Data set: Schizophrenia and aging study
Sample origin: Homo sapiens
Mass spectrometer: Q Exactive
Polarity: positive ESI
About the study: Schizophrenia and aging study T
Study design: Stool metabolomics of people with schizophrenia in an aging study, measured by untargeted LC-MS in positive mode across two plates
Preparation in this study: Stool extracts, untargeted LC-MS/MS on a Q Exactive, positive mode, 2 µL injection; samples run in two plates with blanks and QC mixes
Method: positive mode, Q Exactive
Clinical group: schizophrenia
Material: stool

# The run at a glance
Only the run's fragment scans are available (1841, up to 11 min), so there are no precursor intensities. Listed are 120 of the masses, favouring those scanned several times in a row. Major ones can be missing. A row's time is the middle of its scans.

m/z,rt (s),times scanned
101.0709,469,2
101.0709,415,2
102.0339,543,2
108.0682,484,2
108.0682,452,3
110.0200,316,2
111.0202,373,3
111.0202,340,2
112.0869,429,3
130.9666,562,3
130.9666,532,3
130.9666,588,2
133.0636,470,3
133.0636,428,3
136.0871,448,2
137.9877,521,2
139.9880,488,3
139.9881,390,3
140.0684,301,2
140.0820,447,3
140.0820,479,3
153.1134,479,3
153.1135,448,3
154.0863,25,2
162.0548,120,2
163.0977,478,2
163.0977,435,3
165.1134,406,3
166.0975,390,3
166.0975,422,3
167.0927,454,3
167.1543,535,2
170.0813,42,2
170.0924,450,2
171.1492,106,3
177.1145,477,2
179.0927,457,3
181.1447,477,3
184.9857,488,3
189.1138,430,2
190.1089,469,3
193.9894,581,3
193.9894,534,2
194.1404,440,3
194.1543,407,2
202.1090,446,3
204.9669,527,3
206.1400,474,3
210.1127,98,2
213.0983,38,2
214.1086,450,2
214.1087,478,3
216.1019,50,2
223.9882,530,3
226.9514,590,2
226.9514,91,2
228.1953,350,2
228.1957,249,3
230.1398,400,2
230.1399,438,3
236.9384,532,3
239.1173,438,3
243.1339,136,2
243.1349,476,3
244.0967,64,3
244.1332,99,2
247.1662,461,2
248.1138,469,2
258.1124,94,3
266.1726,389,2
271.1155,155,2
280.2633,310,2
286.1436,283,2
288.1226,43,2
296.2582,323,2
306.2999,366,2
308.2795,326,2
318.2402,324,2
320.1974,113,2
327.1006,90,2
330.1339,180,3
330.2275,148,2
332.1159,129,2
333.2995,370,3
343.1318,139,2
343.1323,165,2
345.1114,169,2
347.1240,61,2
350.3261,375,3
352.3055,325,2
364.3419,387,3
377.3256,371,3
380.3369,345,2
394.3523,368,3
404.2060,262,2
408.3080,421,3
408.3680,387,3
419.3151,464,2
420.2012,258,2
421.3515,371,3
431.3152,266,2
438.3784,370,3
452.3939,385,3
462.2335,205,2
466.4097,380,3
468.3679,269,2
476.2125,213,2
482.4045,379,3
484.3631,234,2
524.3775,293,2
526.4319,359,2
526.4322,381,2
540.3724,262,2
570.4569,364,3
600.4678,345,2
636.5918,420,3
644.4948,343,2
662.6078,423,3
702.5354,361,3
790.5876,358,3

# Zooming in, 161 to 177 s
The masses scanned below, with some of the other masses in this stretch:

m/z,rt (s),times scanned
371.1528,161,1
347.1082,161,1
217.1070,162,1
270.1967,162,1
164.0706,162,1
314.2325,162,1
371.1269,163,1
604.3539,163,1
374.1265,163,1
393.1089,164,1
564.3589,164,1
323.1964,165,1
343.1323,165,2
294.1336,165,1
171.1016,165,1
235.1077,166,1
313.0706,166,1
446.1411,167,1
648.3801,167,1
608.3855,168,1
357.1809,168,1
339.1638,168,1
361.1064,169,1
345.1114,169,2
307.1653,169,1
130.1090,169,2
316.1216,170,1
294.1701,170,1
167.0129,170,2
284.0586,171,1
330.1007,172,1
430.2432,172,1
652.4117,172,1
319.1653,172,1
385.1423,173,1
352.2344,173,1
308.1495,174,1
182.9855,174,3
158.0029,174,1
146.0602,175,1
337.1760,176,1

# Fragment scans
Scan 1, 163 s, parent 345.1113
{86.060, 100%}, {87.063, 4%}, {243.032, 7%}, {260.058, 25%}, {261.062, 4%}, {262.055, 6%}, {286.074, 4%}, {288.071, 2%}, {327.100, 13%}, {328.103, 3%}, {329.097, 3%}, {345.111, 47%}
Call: Ion C14H21N2O6S+, likely [M+H]+ of C14H20N2O6S; structure open. This scan alone may not settle the call.
Fragment ions: 86.060 = C4H8NO+; 243.032 = C10H11O5S+; 260.058 = C10H14NO5S+ (loss of C4H7NO); 327.100 = C14H19N2O5S+ (loss of H2O); 345.111 = C14H21N2O6S+ (precursor)

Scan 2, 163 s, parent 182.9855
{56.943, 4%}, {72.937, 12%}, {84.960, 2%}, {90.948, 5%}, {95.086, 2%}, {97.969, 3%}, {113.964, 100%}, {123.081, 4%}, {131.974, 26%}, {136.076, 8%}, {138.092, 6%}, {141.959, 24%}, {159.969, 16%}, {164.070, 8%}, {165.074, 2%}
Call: Reads as inorganic or metal-containing ion.

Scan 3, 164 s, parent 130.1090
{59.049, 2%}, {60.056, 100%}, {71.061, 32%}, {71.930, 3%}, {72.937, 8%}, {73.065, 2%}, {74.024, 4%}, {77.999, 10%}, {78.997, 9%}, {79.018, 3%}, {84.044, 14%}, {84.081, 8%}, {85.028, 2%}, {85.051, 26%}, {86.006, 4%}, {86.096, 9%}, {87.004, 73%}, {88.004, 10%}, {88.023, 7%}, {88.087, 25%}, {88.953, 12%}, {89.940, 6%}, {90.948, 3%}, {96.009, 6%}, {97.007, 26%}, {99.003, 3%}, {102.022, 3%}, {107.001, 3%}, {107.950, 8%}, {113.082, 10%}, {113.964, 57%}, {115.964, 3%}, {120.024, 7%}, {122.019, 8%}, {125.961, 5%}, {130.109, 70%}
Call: Ion C4H12N5+, likely [M+H]+ of C4H11N5; structure open.

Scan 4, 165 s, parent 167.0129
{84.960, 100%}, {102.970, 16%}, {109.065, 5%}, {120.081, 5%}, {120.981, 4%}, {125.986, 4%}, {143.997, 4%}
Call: Reads as inorganic or metal-containing ion.

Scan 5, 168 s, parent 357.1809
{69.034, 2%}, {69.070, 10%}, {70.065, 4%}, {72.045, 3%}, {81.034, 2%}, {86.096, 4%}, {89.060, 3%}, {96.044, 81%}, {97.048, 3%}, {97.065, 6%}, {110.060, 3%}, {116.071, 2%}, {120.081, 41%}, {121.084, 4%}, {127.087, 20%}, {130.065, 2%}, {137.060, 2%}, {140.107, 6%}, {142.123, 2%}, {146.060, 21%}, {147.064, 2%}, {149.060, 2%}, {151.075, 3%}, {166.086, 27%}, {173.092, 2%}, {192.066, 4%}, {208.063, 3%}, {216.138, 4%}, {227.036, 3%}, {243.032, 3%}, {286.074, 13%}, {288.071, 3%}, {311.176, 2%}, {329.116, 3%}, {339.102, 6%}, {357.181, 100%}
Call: Ion C20H25N2O4+, likely [M+H]+ of C20H24N2O4; structure open. Class: Carboxylic acids and derivatives.
Fragment ions: 69.070 = C5H9+; 70.065 = C4H8N+; 72.045 = C3H6NO+; 86.096 = C5H12N+; 96.044 = C5H6NO+; 97.065 = C6H9O+; 120.081 = C8H10N+; 127.087 = C6H11N2O+; 140.107 = C8H14NO+; 146.060 = C9H8NO+; 166.086 = C9H12NO2+; 192.066 = C10H10NO3+; 216.138 = C14H18NO+; 357.181 = C20H25N2O4+ (precursor)

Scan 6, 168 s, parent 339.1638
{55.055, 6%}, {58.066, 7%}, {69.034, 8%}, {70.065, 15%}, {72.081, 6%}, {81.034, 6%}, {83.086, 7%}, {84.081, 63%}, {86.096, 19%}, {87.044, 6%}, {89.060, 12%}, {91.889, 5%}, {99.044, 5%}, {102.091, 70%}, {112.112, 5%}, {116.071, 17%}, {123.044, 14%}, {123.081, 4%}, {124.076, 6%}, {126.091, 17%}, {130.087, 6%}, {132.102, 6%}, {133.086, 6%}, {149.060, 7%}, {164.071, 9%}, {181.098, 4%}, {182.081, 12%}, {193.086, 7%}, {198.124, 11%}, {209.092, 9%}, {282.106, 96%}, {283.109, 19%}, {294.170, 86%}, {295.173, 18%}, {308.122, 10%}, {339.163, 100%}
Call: Ion formula probably C19H23N4S+.

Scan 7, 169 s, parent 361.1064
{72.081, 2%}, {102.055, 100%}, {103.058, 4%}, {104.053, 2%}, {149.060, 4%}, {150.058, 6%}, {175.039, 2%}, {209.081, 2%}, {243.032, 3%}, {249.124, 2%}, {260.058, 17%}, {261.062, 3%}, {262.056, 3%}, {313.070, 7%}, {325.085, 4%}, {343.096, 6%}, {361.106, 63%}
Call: Ion formula probably C14H21N2O7S+.
Fragment ions: 102.055 = C4H8NO2+; 150.058 = C5H12NO2S+; 260.058 = C10H14NO5S+; 325.085 = C14H17N2O5S+ (loss of 2 H2O); 343.096 = C14H19N2O6S+ (loss of H2O); 361.106 = C14H21N2O7S+ (precursor)

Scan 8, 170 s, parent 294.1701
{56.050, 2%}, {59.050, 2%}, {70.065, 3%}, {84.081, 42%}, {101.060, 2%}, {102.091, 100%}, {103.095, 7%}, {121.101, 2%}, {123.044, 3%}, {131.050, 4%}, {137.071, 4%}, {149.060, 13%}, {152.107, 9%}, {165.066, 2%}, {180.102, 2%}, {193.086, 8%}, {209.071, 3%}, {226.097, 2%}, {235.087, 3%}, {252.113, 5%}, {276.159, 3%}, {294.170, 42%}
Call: Ion formula C16H24NO4+; adduct and structure open.
Fragment ions: 84.081 = C5H10N+; 102.091 = C5H12NO+; 149.060 = C9H9O2+; 152.107 = C9H14NO+; 193.086 = C11H13O3+; 294.170 = C16H24NO4+ (precursor)

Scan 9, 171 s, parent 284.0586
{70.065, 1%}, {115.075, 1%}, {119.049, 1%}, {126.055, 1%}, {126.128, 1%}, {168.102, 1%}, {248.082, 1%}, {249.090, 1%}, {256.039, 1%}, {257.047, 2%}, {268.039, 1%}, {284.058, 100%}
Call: Ion formula probably C15H11ClN3O+.
Fragment ions: 119.049 = C8H7O+; 248.082 = C15H10N3O+ (loss of HCl); 249.090 = C15H11N3O+•; 256.039 = C14H9ClN2O+•; 257.047 = C14H10ClN2O+ (loss of HCN); 268.039 = C15H9ClN2O+•; 284.058 = C15H11ClN3O+ (precursor)
Candidates for C15H10ClN3O [M+H]+, with the chance of each: 42% N#CCc1cccc(Cl)c1-c1ccc2[nH]c(=O)[nH]c2c1; 58% other

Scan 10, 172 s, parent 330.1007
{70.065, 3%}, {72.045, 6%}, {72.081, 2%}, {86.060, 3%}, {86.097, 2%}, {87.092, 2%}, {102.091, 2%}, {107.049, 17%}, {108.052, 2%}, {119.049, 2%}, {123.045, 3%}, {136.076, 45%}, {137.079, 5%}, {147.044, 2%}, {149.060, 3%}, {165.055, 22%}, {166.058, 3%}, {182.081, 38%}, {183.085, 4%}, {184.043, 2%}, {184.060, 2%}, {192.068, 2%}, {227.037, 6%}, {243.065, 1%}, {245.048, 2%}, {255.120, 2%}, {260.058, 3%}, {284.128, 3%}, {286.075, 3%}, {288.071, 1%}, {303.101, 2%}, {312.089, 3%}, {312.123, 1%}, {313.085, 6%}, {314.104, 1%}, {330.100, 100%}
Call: Ion C14H20NO6S+, likely [M+H]+ of C14H19NO6S; structure open.
Fragment ions: 70.065 = C4H8N+; 72.045 = C3H6NO+; 72.081 = C4H10N+; 86.060 = C4H8NO+; 107.049 = C7H7O+; 119.049 = C8H7O+; 123.045 = C7H7O2+; 136.076 = C8H10NO+; 147.044 = C9H7O2+; 149.060 = C9H9O2+; 165.055 = C9H9O3+; 182.081 = C9H12NO3+; 184.043 = C8H10NO2S+; 192.068 = C7H14NO3S+; 227.037 = C10H11O4S+; 245.048 = C10H13O5S+ (loss of C4H7NO); 260.058 = C10H14NO5S+ (loss of C4H6O); 286.075 = C12H16NO5S+ (loss of C2H4O); 330.100 = C14H20NO6S+ (precursor)

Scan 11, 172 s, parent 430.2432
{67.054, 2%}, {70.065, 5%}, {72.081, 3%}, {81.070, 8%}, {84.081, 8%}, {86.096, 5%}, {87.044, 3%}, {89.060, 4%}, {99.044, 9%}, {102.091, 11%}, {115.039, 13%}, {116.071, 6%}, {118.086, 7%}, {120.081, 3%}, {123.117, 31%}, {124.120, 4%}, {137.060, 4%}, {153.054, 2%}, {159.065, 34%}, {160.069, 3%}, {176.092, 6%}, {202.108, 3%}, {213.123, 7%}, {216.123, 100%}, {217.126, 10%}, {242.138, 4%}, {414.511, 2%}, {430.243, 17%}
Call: Likely COC(=O)CCC(=O)OCCN1C(C)(C)CC(OC(=O)CCC(=O)OC)CC1(C)C (C21H35NO8, [M+H]+). Class: Carboxylic acids and derivatives.
Fragment ions: 70.065 = C4H8N+; 81.070 = C6H9+; 84.081 = C5H10N+ tetrahydropyridinium (piperidine type); 86.096 = C5H12N+; 89.060 = C4H9O2+ from *CCC(=O)OC; 99.044 = C5H7O2+; 102.091 = C5H12NO+; 115.039 = C5H7O3+ from *C(=O)CCC(=O)OC; 116.071 = C5H10NO2+; 118.086 = C5H12NO2+; 123.117 = C9H15+; 159.065 = C7H11O4+ from *CCOC(=O)CCC(=O)OC; 176.092 = C7H14NO4+; 216.123 = C10H18NO4+; 242.138 = C12H20NO4+; 430.243 = C21H36NO8+ (precursor)
Candidates for C21H35NO8 [M+H]+, with the chance of each: 76% COC(=O)CCC(=O)OCCN1C(C)(C)CC(OC(=O)CCC(=O)OC)CC1(C)C; 24% other

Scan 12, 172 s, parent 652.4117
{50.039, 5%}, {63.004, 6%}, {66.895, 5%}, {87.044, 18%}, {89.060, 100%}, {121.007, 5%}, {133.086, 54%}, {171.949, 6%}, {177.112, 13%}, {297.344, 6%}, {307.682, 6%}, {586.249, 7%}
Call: Likely HO-PEG14-OH, OCCOCCOCCOCCOCCOCCOCCOCCOCCOCCOCCOCCOCCOCCO (C28H58O15, [M+NH4]+). Class: Organooxygen compounds.
Fragment ions: 87.044 = C4H7O2+; 89.060 = C4H9O2+ from *CCOCCO; 133.086 = C6H13O3+ from *CCOCCOCCO; 177.112 = C8H17O4+ from *CCOCCOCCOCCO
Candidates for C28H58O15 [M+NH4]+, with the chance of each: 84% HO-PEG14-OH, OCCOCCOCCOCCOCCOCCOCCOCCOCCOCCOCCOCCOCCOCCO; 16% other

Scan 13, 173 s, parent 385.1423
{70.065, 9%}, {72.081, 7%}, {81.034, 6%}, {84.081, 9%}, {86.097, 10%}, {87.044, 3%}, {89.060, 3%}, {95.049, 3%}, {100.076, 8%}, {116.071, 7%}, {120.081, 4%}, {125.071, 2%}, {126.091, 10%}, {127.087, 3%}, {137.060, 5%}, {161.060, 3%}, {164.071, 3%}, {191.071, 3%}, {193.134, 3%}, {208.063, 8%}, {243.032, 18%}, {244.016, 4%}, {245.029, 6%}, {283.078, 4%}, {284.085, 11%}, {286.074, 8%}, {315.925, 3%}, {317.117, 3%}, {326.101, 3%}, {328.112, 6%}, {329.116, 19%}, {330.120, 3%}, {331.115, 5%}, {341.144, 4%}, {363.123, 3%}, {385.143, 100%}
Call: Low-mass fragments fit 137.060 C8H9O2+, 127.087 C6H11N2O+, 126.091 C7H12NO+, 125.071 C6H9N2O+, 120.081 C8H10N+, 116.071 C5H10NO2+, 100.076 C5H10NO+, 95.049 C6H7O+, 89.060 C4H9O2+, 87.044 C4H7O2+, 86.097 C5H12N+, 84.081 C5H10N+, 81.034 C5H5O+, 72.081 C4H10N+, 70.065 C4H8N+. Possible markers: 120.081 (phenylalanine immonium), 89.060 (polyethylene glycol unit), 86.097 (leucine or isoleucine immonium).

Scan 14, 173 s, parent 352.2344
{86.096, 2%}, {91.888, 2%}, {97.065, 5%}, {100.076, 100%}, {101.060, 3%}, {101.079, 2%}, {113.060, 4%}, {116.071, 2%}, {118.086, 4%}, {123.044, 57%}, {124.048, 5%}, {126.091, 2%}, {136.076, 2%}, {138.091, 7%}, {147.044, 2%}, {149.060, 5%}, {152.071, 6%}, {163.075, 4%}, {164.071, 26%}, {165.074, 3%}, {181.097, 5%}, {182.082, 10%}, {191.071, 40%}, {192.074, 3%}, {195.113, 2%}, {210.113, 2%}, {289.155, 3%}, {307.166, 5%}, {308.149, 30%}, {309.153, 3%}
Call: Ion formula probably C17H30N5O3+. The call may need more than this one scan.
Fragment ions: 97.065 = C6H9O+; 100.076 = C5H10NO+; 113.060 = C6H9O2+; 118.086 = C5H12NO2+; 123.044 = C7H7O2+; 138.091 = C8H12NO+; 149.060 = C9H9O2+; 152.071 = C8H10NO2+; 164.071 = C9H10NO2+; 181.097 = C9H13N2O2+; 182.082 = C9H12NO3+; 191.071 = C11H11O3+

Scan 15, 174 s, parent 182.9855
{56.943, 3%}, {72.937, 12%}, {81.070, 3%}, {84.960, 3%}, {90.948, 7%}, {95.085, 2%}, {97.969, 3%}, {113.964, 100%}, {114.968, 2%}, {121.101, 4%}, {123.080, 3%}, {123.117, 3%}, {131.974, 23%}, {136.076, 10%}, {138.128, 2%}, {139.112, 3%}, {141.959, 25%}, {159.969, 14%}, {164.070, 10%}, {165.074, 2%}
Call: Reads as inorganic or metal-containing ion.

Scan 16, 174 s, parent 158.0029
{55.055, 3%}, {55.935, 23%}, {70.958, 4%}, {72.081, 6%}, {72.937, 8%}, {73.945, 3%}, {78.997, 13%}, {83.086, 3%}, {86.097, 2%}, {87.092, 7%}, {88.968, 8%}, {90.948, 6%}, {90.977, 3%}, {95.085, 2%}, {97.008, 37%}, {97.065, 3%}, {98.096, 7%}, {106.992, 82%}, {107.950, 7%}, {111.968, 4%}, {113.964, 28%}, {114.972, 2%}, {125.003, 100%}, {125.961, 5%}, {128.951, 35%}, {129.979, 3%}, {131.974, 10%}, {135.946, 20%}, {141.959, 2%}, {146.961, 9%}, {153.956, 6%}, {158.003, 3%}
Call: No confident match or formula.

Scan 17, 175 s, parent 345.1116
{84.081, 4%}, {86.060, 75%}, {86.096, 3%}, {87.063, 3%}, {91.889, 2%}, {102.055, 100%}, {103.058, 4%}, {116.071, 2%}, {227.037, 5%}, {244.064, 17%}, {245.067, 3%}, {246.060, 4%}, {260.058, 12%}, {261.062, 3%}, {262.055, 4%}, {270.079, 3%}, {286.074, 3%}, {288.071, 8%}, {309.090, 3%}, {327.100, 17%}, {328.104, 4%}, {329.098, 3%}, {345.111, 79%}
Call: Ion C14H21N2O6S+, likely [M+H]+ of C14H20N2O6S; structure open.
Fragment ions: 86.060 = C4H8NO+; 102.055 = C4H8NO2+; 227.037 = C10H11O4S+; 244.064 = C10H14NO4S+; 260.058 = C10H14NO5S+ (loss of C4H7NO); 327.100 = C14H19N2O5S+ (loss of H2O); 345.111 = C14H21N2O6S+ (precursor)

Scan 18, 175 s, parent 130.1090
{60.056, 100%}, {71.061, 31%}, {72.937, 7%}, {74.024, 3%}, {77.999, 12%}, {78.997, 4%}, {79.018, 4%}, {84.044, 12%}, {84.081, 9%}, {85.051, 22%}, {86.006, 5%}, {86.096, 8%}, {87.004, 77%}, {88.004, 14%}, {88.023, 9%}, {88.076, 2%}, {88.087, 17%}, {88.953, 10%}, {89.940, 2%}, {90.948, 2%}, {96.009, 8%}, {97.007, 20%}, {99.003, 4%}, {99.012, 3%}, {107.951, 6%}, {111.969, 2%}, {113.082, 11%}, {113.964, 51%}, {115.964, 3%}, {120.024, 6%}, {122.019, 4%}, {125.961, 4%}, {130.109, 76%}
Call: Ion C4H12N5+, likely [M+H]+ of C4H11N5; structure open.

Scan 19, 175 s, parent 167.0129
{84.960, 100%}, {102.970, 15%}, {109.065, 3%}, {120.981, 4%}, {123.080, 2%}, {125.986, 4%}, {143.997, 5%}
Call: Reads as inorganic or metal-containing ion.

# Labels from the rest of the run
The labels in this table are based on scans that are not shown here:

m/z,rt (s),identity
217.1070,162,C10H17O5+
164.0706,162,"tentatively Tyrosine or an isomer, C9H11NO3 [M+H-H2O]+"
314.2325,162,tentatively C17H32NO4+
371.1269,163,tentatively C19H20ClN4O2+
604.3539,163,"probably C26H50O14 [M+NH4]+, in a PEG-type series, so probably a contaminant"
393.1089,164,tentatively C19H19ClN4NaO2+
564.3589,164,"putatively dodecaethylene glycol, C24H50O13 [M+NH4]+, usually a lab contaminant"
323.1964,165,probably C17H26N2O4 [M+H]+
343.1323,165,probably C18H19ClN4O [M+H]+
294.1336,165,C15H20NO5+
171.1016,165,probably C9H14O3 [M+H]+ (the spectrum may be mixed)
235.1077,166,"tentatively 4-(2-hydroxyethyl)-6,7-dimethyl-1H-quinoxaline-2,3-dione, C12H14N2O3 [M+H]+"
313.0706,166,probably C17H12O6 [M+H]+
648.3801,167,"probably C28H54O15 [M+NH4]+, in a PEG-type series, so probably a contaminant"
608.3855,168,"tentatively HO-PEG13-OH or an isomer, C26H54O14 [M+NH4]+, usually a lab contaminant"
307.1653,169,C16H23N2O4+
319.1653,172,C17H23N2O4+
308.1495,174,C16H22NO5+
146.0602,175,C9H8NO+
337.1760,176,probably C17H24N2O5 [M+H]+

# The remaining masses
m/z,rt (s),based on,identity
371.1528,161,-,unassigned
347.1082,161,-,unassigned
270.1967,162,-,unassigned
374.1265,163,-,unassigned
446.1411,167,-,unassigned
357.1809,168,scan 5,probably C20H24N2O4 [M+H]+
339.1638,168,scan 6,tentatively C19H23N4S+
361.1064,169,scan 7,tentatively C14H21N2O7S+
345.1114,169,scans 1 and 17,probably C14H20N2O6S [M+H]+
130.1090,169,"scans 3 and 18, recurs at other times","probably C4H11N5 [M+H]+ (perhaps background, or a peak's tail)"
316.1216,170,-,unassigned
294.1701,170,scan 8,C16H24NO4+
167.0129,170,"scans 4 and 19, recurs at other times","probably an inorganic or metal-containing ion (perhaps background, or a peak's tail)"
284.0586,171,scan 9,tentatively C15H11ClN3O+
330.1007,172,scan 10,probably C14H19NO6S [M+H]+
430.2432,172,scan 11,"likely COC(=O)CCC(=O)OCCN1C(C)(C)CC(OC(=O)CCC(=O)OC)CC1(C)C, C21H35NO8 [M+H]+, usually a lab contaminant"
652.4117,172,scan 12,"likely HO-PEG14-OH, C28H58O15 [M+NH4]+, usually a lab contaminant"
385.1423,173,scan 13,unassigned
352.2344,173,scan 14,tentatively C17H30N5O3+
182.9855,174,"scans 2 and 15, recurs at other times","probably an inorganic or metal-containing ion (perhaps background, or a peak's tail)"
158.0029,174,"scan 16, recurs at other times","unassigned (perhaps background, or a peak's tail)"